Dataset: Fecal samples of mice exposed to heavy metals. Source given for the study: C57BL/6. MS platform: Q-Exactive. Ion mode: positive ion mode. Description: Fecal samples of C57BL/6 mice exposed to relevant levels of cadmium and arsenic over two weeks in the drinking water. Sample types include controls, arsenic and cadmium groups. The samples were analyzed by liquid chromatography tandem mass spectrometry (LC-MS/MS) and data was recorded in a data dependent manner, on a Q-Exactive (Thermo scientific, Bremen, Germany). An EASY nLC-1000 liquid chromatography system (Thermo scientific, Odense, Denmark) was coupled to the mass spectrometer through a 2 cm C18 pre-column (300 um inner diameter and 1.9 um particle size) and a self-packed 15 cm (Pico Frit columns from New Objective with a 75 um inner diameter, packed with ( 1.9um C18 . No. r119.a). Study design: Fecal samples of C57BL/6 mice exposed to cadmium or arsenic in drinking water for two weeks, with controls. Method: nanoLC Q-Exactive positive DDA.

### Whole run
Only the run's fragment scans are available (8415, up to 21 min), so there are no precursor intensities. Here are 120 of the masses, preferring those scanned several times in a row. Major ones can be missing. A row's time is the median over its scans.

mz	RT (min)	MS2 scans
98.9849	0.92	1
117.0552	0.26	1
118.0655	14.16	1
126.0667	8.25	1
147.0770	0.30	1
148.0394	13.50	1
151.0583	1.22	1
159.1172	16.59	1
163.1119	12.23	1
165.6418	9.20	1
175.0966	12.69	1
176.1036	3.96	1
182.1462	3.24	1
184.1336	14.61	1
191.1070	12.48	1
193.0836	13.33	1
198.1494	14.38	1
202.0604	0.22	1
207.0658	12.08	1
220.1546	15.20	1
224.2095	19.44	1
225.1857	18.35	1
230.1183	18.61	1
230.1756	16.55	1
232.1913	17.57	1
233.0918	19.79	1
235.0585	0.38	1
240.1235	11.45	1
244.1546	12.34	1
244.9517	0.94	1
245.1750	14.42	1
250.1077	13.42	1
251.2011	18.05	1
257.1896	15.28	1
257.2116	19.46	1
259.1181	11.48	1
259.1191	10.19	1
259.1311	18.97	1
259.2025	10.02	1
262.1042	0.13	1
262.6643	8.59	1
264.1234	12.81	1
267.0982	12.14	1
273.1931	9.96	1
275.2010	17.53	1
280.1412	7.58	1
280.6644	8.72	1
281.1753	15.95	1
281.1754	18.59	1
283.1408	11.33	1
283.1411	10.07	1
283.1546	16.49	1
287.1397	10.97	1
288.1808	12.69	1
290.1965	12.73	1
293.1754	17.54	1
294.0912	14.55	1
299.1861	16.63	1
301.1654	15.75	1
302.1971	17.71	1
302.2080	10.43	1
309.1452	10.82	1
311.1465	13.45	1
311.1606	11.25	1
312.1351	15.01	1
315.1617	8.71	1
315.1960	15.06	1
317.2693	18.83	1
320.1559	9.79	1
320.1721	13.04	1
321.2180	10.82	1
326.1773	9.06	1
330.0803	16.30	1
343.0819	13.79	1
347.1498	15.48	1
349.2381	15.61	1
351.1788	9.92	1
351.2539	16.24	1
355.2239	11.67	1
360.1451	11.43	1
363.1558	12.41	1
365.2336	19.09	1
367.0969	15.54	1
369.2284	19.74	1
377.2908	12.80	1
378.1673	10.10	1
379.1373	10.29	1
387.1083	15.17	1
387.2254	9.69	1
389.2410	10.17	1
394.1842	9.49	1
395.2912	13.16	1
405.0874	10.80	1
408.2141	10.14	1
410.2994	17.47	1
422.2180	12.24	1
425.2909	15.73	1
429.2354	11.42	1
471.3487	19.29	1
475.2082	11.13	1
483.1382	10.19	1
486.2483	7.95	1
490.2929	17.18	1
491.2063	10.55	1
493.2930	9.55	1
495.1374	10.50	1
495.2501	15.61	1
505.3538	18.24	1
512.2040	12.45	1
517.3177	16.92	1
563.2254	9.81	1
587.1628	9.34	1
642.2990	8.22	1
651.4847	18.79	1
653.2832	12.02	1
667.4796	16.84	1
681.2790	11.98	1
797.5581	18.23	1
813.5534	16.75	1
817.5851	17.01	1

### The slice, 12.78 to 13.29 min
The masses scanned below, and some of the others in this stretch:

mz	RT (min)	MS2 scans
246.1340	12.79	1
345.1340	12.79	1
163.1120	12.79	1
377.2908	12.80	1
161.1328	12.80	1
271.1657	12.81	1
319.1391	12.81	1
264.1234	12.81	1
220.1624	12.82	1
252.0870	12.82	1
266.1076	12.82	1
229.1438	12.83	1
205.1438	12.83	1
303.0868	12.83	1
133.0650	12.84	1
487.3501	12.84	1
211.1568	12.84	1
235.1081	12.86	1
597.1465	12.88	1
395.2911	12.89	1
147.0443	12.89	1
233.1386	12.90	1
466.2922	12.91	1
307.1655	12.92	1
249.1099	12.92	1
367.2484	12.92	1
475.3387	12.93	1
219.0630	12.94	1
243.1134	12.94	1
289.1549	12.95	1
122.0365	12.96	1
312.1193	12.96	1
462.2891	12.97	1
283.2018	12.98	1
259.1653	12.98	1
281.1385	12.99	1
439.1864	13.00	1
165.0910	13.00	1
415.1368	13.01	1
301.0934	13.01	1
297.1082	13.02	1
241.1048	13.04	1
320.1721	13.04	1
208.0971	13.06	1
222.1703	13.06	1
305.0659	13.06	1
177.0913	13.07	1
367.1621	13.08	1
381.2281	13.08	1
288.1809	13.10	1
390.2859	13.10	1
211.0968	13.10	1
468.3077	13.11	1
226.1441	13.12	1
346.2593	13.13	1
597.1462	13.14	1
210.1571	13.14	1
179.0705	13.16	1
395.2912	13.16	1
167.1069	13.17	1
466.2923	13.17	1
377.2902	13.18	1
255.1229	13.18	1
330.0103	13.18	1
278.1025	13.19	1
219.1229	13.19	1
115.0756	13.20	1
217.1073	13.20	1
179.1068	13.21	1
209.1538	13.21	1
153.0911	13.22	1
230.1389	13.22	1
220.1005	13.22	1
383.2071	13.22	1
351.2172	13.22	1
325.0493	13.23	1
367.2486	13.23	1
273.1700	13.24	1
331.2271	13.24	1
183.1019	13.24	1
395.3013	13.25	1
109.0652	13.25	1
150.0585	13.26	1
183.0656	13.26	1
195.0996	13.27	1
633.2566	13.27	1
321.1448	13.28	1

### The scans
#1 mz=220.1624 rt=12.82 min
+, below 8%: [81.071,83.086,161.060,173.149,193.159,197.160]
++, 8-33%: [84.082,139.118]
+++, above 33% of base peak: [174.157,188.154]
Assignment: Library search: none. Formula: undetermined. Mass differences fit CH2O2 to 174.157.

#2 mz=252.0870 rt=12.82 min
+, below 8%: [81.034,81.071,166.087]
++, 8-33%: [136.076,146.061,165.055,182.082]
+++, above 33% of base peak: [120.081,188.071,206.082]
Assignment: [M+H]+ of C12H13NO5, probably n-carboxyacetyl-d-phenylalanine, O=C(O)CC(=O)NC(Cc1ccccc1)C(=O)O. Class: Carboxylic acids and derivatives.
Ranked candidates for C12H13NO5 [M+H]+: n-carboxyacetyl-d-phenylalanine, O=C(O)CC(=O)NC(Cc1ccccc1)C(=O)O, p=0.72; not listed, p=0.28
Peak assignments: 206.082: C11H12NO3+ loss of CH2O2; 188.071: C11H10NO2+ loss of CH2O2 + H2O; 182.082: C9H12NO3+ loss of C3H2O2; 166.087: C9H12NO2+ (piece *NC(Cc1ccccc1)C(=O)O); 165.055: C9H9O3+ loss of C3H5NO2; 146.061: C9H8NO+ loss of C3H6O4; 136.076: C8H10NO+ loss of C4H4O4; 120.081: C8H10N+ phenylalanine immonium; 81.071: C6H9+ loss of C6H5NO5; 81.034: C5H5O+ loss of C7H9NO4

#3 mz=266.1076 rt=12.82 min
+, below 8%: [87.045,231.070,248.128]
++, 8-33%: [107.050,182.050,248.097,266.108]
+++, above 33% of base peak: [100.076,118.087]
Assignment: Ion formula probably C11H16N5OS+. This spectrum alone may not be enough to confirm it.
Ranked candidates for C11H15N5OS [M+H]+: CSc1nc(NCC=C(C)CO)c2[nH]cnc2n1, p=0.44; not listed, p=0.56
Peak assignments: 266.108: C11H16N5OS+ precursor; 248.097: C11H14N5S+ loss of H2O; 182.050: C6H8N5S+ loss of C5H8O; 107.050: C7H7O+ loss of C4H9N5S; 100.076: C5H10NO+ loss of C6H6N4S

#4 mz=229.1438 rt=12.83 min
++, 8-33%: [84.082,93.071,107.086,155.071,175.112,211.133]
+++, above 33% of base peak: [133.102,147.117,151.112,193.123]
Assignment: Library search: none. Formula: undetermined. Mass differences fit H2O to 211.133, 2 H2O to 193.123, 3 H2O to 175.112. Low-mass fragments fit 151.112 C10H15O+, 107.086 C8H11+, 93.071 C7H9+, 84.082 C5H10N+. Possible markers: 84.082 (lysine or pipecolate immonium).

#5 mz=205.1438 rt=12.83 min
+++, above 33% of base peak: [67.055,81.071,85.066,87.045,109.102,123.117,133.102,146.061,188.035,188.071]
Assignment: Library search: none. Formula: undetermined. Low-mass fragments fit 87.045 C4H7O2+, 85.066 C5H9O+.

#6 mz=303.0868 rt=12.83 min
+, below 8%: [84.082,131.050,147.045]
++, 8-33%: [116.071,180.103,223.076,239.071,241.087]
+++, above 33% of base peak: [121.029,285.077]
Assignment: Likely formula C16H14O6 ([M+H]+, ion C16H15O6+).
Peak assignments: 285.077: C16H13O5+ loss of H2O; 241.087: C15H13O3+ loss of CH2O3; 239.071: C15H11O3+ loss of CH2O2 + H2O; 223.076: C15H11O2+ loss of CH4O4; 147.045: C9H7O2+ loss of C7H8O4; 131.050: C9H7O+ loss of C7H8O5; 121.029: C7H5O2+ loss of C9H10O4

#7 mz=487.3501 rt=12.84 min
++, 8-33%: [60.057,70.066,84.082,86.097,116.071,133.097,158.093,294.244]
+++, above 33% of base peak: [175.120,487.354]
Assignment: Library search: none. Formula candidates: C24H47N4O6+, score 0.67. If right, neutral C24H46N4O6, [M+H]+. If C24H47N4O6+: assigned product ions: 294.244 C18H32NO2+, 175.120 C6H15N4O2+, 158.093 C6H12N3O2+, 133.097 C5H13N2O2+, 116.071 C5H10NO2+, 86.097 C5H12N+, 84.082 C5H10N+, 70.066 C4H8N+.

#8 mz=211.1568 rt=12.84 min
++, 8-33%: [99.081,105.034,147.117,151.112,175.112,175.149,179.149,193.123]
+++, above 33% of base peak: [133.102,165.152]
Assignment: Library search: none. Formula: undetermined. Mass differences fit CH2O2 to 165.152. Low-mass fragments fit 151.112 C10H15O+.

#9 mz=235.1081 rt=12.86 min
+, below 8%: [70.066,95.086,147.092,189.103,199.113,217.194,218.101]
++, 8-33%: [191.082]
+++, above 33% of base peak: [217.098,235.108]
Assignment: Tentatively 4-(2-hydroxyethyl)-6,7-dimethyl-1H-quinoxaline-2,3-dione, Cc1cc2[nH]c(=O)c(=O)n(CCO)c2cc1C (C12H14N2O3, [M+H]+).
Ranked candidates for C12H14N2O3 [M+H]+: 4-(2-hydroxyethyl)-6,7-dimethyl-1H-quinoxaline-2,3-dione, Cc1cc2[nH]c(=O)c(=O)n(CCO)c2cc1C, p=0.54; not listed, p=0.46
Peak assignments: 235.108: C12H15N2O3+ precursor; 217.098: C12H13N2O2+ loss of H2O; 191.082: C10H11N2O2+ loss of C2H4O; 189.103: C11H13N2O+ loss of CH2O2; 147.092: C9H11N2+ loss of C3H4O3; 70.066: C4H8N+ loss of C8H7NO3

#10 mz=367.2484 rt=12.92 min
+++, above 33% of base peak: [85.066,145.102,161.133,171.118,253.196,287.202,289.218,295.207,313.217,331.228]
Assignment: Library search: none. Formula: undetermined. Mass differences fit 2 H2O to 331.228, 3 H2O to 313.217. Low-mass fragments fit 161.133 C12H17+, 145.102 C11H13+, 85.066 C5H9O+.

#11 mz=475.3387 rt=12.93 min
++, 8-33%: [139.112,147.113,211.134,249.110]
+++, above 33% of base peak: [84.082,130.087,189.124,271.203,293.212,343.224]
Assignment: Ion formula probably C24H47N2O7+.
Peak assignments: 343.224: C17H31N2O5+ loss of C7H16O2; 271.203: C14H27N2O3+; 249.110: C9H17N2O6+; 211.134: C12H19O3+; 189.124: C8H17N2O3+; 147.113: C6H15N2O2+; 139.112: C9H15O+; 130.087: C6H12NO2+; 84.082: C5H10N+

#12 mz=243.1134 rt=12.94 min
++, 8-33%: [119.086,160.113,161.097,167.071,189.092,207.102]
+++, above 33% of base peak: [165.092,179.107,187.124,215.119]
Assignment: Ion formula probably C14H15N2O2+. This spectrum alone may not be enough to confirm it.
Ranked candidates for C14H14N2O2 [M+H]+: O=C1NC(=Cc2ccccc2)C(=O)N2CCCC12, p=0.26; not listed, p=0.74
Peak assignments: 215.119: C13H15N2O+ loss of CO; 189.092: C12H13O2+ loss of C2H2N2; 187.124: C12H15N2+ loss of C2O2; 165.092: C10H13O2+ loss of C4H2N2; 161.097: C11H13O+ loss of C3H2N2O; 160.113: C11H14N+ loss of C3HNO2; 119.086: C9H11+ loss of C5H4N2O2

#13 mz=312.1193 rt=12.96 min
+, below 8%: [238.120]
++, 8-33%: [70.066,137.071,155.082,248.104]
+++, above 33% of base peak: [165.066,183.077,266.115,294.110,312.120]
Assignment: Level 4: C13H17N3O6 | [M+H]+.
Peak assignments: 312.120: C13H18N3O6+ precursor; 294.110: C13H16N3O5+ loss of H2O; 266.115: C12H16N3O4+ loss of CH2O2; 248.104: C12H14N3O3+ loss of CH2O2 + H2O; 238.120: C11H16N3O3+ loss of C2H2O3; 183.077: C8H11N2O3+ loss of C5H7NO3; 165.066: C8H9N2O2+ loss of C5H9NO4; 155.082: C7H11N2O2+ loss of C6H7NO4; 137.071: C7H9N2O+ loss of C6H9NO5; 70.066: C4H8N+

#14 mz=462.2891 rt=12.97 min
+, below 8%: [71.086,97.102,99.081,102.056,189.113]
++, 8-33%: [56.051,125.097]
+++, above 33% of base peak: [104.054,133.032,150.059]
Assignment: Ion formula probably C23H44NO6S+.
Peak assignments: 150.059: C5H12NO2S+; 133.032: C5H9O2S+; 125.097: C8H13O+; 104.054: C4H10NS+; 102.056: C4H8NO2+; 99.081: C6H11O+; 97.102: C7H13+; 56.051: C3H6N+

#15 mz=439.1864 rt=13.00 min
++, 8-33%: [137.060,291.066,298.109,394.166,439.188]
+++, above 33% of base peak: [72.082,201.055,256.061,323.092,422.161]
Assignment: Likely formula C24H26N2O6 ([M+H]+, ion C24H27N2O6+).
Peak assignments: 439.188: C24H27N2O6+ precursor; 422.161: C24H24NO6+ loss of NH3; 394.166: C23H24NO5+ loss of CH3NO; 323.092: C19H15O5+ loss of C5H12N2O; 298.109: C17H16NO4+ loss of C7H11NO2; 291.066: C18H11O4+ loss of C6H16N2O2; 256.061: C14H10NO4+ loss of C10H17NO2; 201.055: C12H9O3+; 137.060: C8H9O2+; 72.082: C4H10N+

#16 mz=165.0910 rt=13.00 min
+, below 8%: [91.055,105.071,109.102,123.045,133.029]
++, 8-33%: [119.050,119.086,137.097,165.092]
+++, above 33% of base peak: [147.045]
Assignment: Ion formula C10H13O2+; adduct and structure open. Much of the strong signal is not assigned to this ion.

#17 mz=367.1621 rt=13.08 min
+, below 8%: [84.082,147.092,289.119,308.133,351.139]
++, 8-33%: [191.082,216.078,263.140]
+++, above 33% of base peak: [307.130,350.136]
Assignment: Likely formula C16H19N3O6 ([M+NH4]+, ion C16H23N4O6+).
Peak assignments: 350.136: C16H20N3O6+ loss of NH3; 307.130: C15H19N2O5+ loss of CH4N2O; 289.119: C15H17N2O4+ loss of CH6N2O2; 263.140: C14H19N2O3+ loss of C2H4N2O3; 216.078: C11H10N3O2+ loss of C5H13NO4; 191.082: C10H11N2O2+ loss of C6H12N2O4; 147.092: C9H11N2+

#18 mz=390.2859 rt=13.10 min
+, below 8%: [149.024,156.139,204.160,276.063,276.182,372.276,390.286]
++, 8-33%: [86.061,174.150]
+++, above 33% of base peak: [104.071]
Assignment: Ion formula probably C20H40NO6+. This ion alone may not settle the call.
Peak assignments: 390.286: C20H40NO6+ precursor; 204.160: C10H22NO3+ loss of C10H18O3; 174.150: C9H20NO2+; 156.139: C9H18NO+; 104.071: C4H10NO2+; 86.061: C4H8NO+

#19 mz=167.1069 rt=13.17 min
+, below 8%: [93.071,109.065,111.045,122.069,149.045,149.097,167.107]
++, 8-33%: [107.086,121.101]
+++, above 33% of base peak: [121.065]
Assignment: Ion formula C10H15O2+; adduct and structure open.
Peak assignments: 167.107: C10H15O2+ precursor; 149.097: C10H13O+ loss of H2O; 121.101: C9H13+ loss of CH2O2; 121.065: C8H9O+ loss of C2H6O; 107.086: C8H11+ loss of C2H4O2; 93.071: C7H9+ loss of C3H6O2

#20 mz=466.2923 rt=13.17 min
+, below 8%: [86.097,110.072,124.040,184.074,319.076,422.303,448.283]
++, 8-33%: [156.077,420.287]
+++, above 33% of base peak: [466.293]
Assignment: Best formula C24H39N3O6 as [M+H]+; not identified further.
Peak assignments: 466.293: C24H40N3O6+ precursor; 448.283: C24H38N3O5+ loss of H2O; 422.303: C23H40N3O4+ loss of CO2; 420.287: C23H38N3O4+ loss of CH2O2; 156.077: C6H10N3O2+; 124.040: C6H6NO2+; 110.072: C5H8N3+; 86.097: C5H12N+

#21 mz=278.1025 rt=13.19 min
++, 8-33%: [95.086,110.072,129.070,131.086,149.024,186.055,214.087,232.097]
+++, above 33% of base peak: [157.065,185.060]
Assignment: Likely formula C14H15NO5 ([M+H]+, ion C14H16NO5+). Class: Carboxylic acids and derivatives.
Peak assignments: 232.097: C13H14NO3+ loss of CH2O2; 214.087: C13H12NO2+ loss of CH2O2 + H2O; 186.055: C11H8NO2+ loss of C3H8O3; 185.060: C12H9O2+ loss of C2H7NO3; 157.065: C11H9O+ loss of C3H7NO4; 149.024: C8H5O3+ loss of C6H11NO2; 131.086: C10H11+ loss of C4H5NO5; 129.070: C10H9+ loss of C4H7NO5; 95.086: C7H11+ loss of C7H5NO5

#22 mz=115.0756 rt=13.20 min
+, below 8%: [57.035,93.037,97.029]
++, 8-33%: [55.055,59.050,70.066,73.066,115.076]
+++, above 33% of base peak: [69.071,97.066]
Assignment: Likely formula C6H10O2 ([M+H]+, ion C6H11O2+). Class: Lactones.
Peak assignments: 115.076: C6H11O2+ precursor; 97.066: C6H9O+ loss of H2O; 73.066: C4H9O+ loss of C2H2O; 69.071: C5H9+ loss of CH2O2; 59.050: C3H7O+ loss of C3H4O; 57.035: C3H5O+ loss of C3H6O; 55.055: C4H7+ loss of C2H4O2

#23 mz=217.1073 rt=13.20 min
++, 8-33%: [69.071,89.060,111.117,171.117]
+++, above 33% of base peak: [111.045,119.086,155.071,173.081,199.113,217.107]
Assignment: Ion formula C10H17O5+; adduct and structure open.
Peak assignments: 217.107: C10H17O5+ precursor; 173.081: C8H13O4+ loss of C2H4O; 155.071: C8H11O3+ loss of C2H6O2; 119.086: C9H11+; 111.117: C8H15+ loss of C2H2O5; 111.045: C6H7O2+ loss of C4H10O3; 89.060: C4H9O2+ loss of C6H8O3; 69.071: C5H9+ loss of C5H8O5

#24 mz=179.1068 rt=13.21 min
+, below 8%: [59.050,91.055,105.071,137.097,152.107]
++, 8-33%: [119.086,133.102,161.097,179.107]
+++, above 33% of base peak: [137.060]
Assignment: Ion formula C11H15O2+; adduct and structure open.
Peak assignments: 179.107: C11H15O2+ precursor; 161.097: C11H13O+ loss of H2O; 137.097: C9H13O+ loss of C2H2O; 137.060: C8H9O2+ loss of C3H6; 133.102: C10H13+ loss of CH2O2; 119.086: C9H11+ loss of C2H4O2; 105.071: C8H9+ loss of C3H6O2; 59.050: C3H7O+ loss of C8H8O

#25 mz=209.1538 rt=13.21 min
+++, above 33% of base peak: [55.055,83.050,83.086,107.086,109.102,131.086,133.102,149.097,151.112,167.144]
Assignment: Ion formula C13H21O2+; adduct and structure open.
Peak assignments: 167.144: C11H19O+ loss of C2H2O; 151.112: C10H15O+ loss of C3H6O; 149.097: C10H13O+ loss of C3H8O; 133.102: C10H13+ loss of C3H8O2; 131.086: C10H11+; 109.102: C8H13+ loss of C5H8O2; 107.086: C8H11+ loss of C5H10O2; 83.086: C6H11+ loss of C7H10O2; 83.050: C5H7O+ loss of C8H14O; 55.055: C4H7+ loss of C9H14O2

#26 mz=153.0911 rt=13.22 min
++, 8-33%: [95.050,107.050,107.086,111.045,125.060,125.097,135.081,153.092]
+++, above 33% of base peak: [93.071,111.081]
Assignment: Ion formula C9H13O2+; adduct and structure open.
Peak assignments: 153.092: C9H13O2+ precursor; 135.081: C9H11O+ loss of H2O; 125.097: C8H13O+ loss of CO; 125.060: C7H9O2+ loss of C2H4; 111.081: C7H11O+ loss of C2H2O; 111.045: C6H7O2+ loss of C3H6; 107.086: C8H11+ loss of CH2O2; 107.050: C7H7O+ loss of C2H6O; 95.050: C6H7O+ loss of C3H6O; 93.071: C7H9+ loss of C2H4O2

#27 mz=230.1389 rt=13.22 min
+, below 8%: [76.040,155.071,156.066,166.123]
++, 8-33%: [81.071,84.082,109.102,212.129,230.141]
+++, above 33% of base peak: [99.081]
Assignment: Ion formula probably C11H20NO4+.
Peak assignments: 230.141: C11H20NO4+ precursor; 212.129: C11H18NO3+ loss of H2O; 166.123: C10H16NO+ loss of CH2O2 + H2O; 156.066: C7H10NO3+ loss of C4H10O; 155.071: C8H11O3+ loss of C3H9NO; 109.102: C8H13+ loss of C3H7NO4; 99.081: C6H11O+ loss of C5H9NO3; 84.082: C5H10N+ loss of C6H10O4; 81.071: C6H9+ loss of C5H11NO4; 76.040: C2H6NO2+ loss of C9H14O2

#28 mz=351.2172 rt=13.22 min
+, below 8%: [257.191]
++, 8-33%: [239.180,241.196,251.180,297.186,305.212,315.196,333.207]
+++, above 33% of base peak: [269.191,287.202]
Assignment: Ion formula C20H31O5+; adduct and structure open. Class: Prenol lipids.
Peak assignments: 333.207: C20H29O4+ loss of H2O; 315.196: C20H27O3+ loss of 2 H2O; 305.212: C19H29O3+ loss of CH2O2; 297.186: C20H25O2+ loss of 3 H2O; 287.202: C19H27O2+ loss of CH2O2 + H2O; 269.191: C19H25O+; 257.191: C18H25O+ loss of C2H6O4; 251.180: C19H23+; 241.196: C18H25+ loss of C2H6O5; 239.180: C18H23+

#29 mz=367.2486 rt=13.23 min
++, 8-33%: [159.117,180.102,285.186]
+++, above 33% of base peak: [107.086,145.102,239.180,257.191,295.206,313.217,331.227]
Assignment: Likely formula C21H34O5 ([M+H]+, ion C21H35O5+).
Peak assignments: 331.227: C21H31O3+ loss of 2 H2O; 313.217: C21H29O2+ loss of 3 H2O; 295.206: C21H27O+; 285.186: C19H25O2+; 257.191: C18H25O+; 239.180: C18H23+; 159.117: C12H15+; 145.102: C11H13+; 107.086: C8H11+

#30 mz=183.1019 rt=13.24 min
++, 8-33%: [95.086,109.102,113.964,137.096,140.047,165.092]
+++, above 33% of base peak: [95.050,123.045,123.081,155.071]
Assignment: Ion formula C10H15O3+; adduct and structure open.
Peak assignments: 165.092: C10H13O2+ loss of H2O; 155.071: C8H11O3+ loss of C2H4; 140.047: C7H8O3+•; 137.096: C9H13O+ loss of CH2O2; 123.081: C8H11O+ loss of C2H4O2; 123.045: C7H7O2+ loss of C3H8O; 109.102: C8H13+ loss of C2H2O3; 95.086: C7H11+ loss of C3H4O3; 95.050: C6H7O+ loss of C4H8O2

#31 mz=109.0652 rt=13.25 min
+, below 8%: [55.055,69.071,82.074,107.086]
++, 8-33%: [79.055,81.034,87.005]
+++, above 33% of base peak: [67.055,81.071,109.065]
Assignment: Ion formula C7H9O+; adduct and structure open.
Peak assignments: 109.065: C7H9O+ precursor; 81.071: C6H9+ loss of CO; 81.034: C5H5O+ loss of C2H4; 79.055: C6H7+ loss of CH2O; 67.055: C5H7+ loss of C2H2O; 55.055: C4H7+ loss of C3H2O

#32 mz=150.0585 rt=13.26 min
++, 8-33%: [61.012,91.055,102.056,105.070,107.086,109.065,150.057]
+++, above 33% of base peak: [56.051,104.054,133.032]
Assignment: Ion formula C5H12NO2S+; adduct and structure open. Class: Carboxylic acids and derivatives. Possibly formed in the source.
Peak assignments: 150.057: C5H12NO2S+ precursor; 133.032: C5H9O2S+ loss of NH3; 104.054: C4H10NS+ loss of CH2O2; 102.056: C4H8NO2+ loss of CH4S; 61.012: C2H5S+ loss of C3H7NO2; 56.051: C3H6N+ loss of C2H6O2S

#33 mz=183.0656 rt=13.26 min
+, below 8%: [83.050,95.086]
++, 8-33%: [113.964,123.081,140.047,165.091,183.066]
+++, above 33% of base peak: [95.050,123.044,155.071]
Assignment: Likely formula C9H10O4 ([M+H]+, ion C9H11O4+).
Ranked candidates for C9H10O4 [M+H]+: Syringaldehyde, COc1cc(C=O)cc(OC)c1O, p=0.28; 5-hydroxy-2,4-dimethoxybenzaldehyde, COc1cc(OC)c(C=O)cc1O, p=0.03; 4-hydroxy-2,5-dimethoxybenzaldehyde, COc1cc(C=O)c(OC)cc1O, p=0.03; not listed, p=0.66
Peak assignments: 183.066: C9H11O4+ precursor; 155.071: C8H11O3+ loss of CO; 140.047: C7H8O3+•; 123.044: C7H7O2+ loss of C2H4O2; 95.086: C7H11+ loss of C2O4; 95.050: C6H7O+ loss of C3H4O3; 83.050: C5H7O+ loss of C4H4O3

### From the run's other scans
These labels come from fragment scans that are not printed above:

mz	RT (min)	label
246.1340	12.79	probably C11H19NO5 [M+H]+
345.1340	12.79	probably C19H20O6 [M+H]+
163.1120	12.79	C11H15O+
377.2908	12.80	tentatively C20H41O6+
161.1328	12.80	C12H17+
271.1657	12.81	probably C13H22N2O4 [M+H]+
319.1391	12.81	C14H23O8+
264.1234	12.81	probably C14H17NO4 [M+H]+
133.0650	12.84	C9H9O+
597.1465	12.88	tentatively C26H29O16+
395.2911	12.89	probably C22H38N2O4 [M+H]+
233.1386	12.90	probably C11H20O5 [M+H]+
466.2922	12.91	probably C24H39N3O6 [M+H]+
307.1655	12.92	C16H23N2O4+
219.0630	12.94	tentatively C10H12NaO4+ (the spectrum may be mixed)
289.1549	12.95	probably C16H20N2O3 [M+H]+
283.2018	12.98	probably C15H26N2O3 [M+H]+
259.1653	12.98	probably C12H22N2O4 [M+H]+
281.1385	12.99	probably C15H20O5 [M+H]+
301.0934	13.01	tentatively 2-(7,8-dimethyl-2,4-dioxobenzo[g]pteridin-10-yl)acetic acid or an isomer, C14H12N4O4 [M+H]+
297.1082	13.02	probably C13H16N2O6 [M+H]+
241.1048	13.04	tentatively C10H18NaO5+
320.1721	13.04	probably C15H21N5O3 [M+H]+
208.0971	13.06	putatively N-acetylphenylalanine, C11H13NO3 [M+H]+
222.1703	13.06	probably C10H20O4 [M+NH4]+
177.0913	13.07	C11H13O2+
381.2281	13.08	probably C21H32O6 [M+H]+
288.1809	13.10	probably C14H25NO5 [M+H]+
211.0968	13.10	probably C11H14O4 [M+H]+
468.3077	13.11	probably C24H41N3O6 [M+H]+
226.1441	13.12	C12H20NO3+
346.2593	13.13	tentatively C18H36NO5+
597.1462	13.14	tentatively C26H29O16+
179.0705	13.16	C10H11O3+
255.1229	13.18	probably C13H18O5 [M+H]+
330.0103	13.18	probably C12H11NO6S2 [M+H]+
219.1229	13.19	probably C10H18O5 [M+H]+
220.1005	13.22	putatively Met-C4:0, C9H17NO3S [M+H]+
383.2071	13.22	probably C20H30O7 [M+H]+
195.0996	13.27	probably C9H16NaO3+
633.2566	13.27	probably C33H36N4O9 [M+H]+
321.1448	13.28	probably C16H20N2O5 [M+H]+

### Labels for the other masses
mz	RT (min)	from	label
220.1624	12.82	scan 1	unlabelled
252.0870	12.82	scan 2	likely n-carboxyacetyl-d-phenylalanine, C12H13NO5 [M+H]+
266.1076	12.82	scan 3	tentatively C11H16N5OS+
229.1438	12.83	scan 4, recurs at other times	unlabelled (perhaps background, or a peak's tail)
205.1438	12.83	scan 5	unlabelled
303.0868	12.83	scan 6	probably C16H14O6 [M+H]+
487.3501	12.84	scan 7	unlabelled
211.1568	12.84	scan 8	unlabelled
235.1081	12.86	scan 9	tentatively 4-(2-hydroxyethyl)-6,7-dimethyl-1H-quinoxaline-2,3-dione, C12H14N2O3 [M+H]+
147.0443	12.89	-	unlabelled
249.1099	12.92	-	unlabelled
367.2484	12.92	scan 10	unlabelled
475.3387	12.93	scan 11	tentatively C24H47N2O7+
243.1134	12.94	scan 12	tentatively C14H15N2O2+
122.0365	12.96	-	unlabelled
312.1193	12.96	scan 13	probably C13H17N3O6 [M+H]+
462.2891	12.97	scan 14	tentatively C23H44NO6S+
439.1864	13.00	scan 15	probably C24H26N2O6 [M+H]+
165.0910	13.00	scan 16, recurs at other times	probably C10H13O2+ (the spectrum may be mixed) (perhaps background, or a peak's tail)
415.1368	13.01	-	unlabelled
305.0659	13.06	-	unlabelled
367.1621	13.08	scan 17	probably C16H19N3O6 [M+NH4]+
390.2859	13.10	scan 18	tentatively C20H40NO6+
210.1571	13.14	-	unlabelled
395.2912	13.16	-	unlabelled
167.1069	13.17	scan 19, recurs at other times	C10H15O2+ (perhaps background, or a peak's tail)
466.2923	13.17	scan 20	probably C24H39N3O6 [M+H]+
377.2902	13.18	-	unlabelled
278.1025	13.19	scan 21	probably C14H15NO5 [M+H]+
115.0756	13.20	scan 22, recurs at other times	probably C6H10O2 [M+H]+ (perhaps background, or a peak's tail)
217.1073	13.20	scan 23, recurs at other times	C10H17O5+ (perhaps background, or a peak's tail)
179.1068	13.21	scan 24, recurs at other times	C11H15O2+ (perhaps background, or a peak's tail)
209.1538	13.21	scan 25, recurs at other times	C13H21O2+ (perhaps background, or a peak's tail)
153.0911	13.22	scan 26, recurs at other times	C9H13O2+ (perhaps background, or a peak's tail)
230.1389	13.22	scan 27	tentatively C11H20NO4+
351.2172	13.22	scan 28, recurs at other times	C20H31O5+ (perhaps background, or a peak's tail)
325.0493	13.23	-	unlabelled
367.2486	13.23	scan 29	probably C21H34O5 [M+H]+
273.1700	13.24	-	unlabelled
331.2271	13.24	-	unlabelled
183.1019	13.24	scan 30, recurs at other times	C10H15O3+ (perhaps background, or a peak's tail)
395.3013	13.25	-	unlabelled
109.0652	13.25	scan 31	C7H9O+
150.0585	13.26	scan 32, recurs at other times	C5H12NO2S+ (perhaps background, or a peak's tail)
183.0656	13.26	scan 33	probably C9H10O4 [M+H]+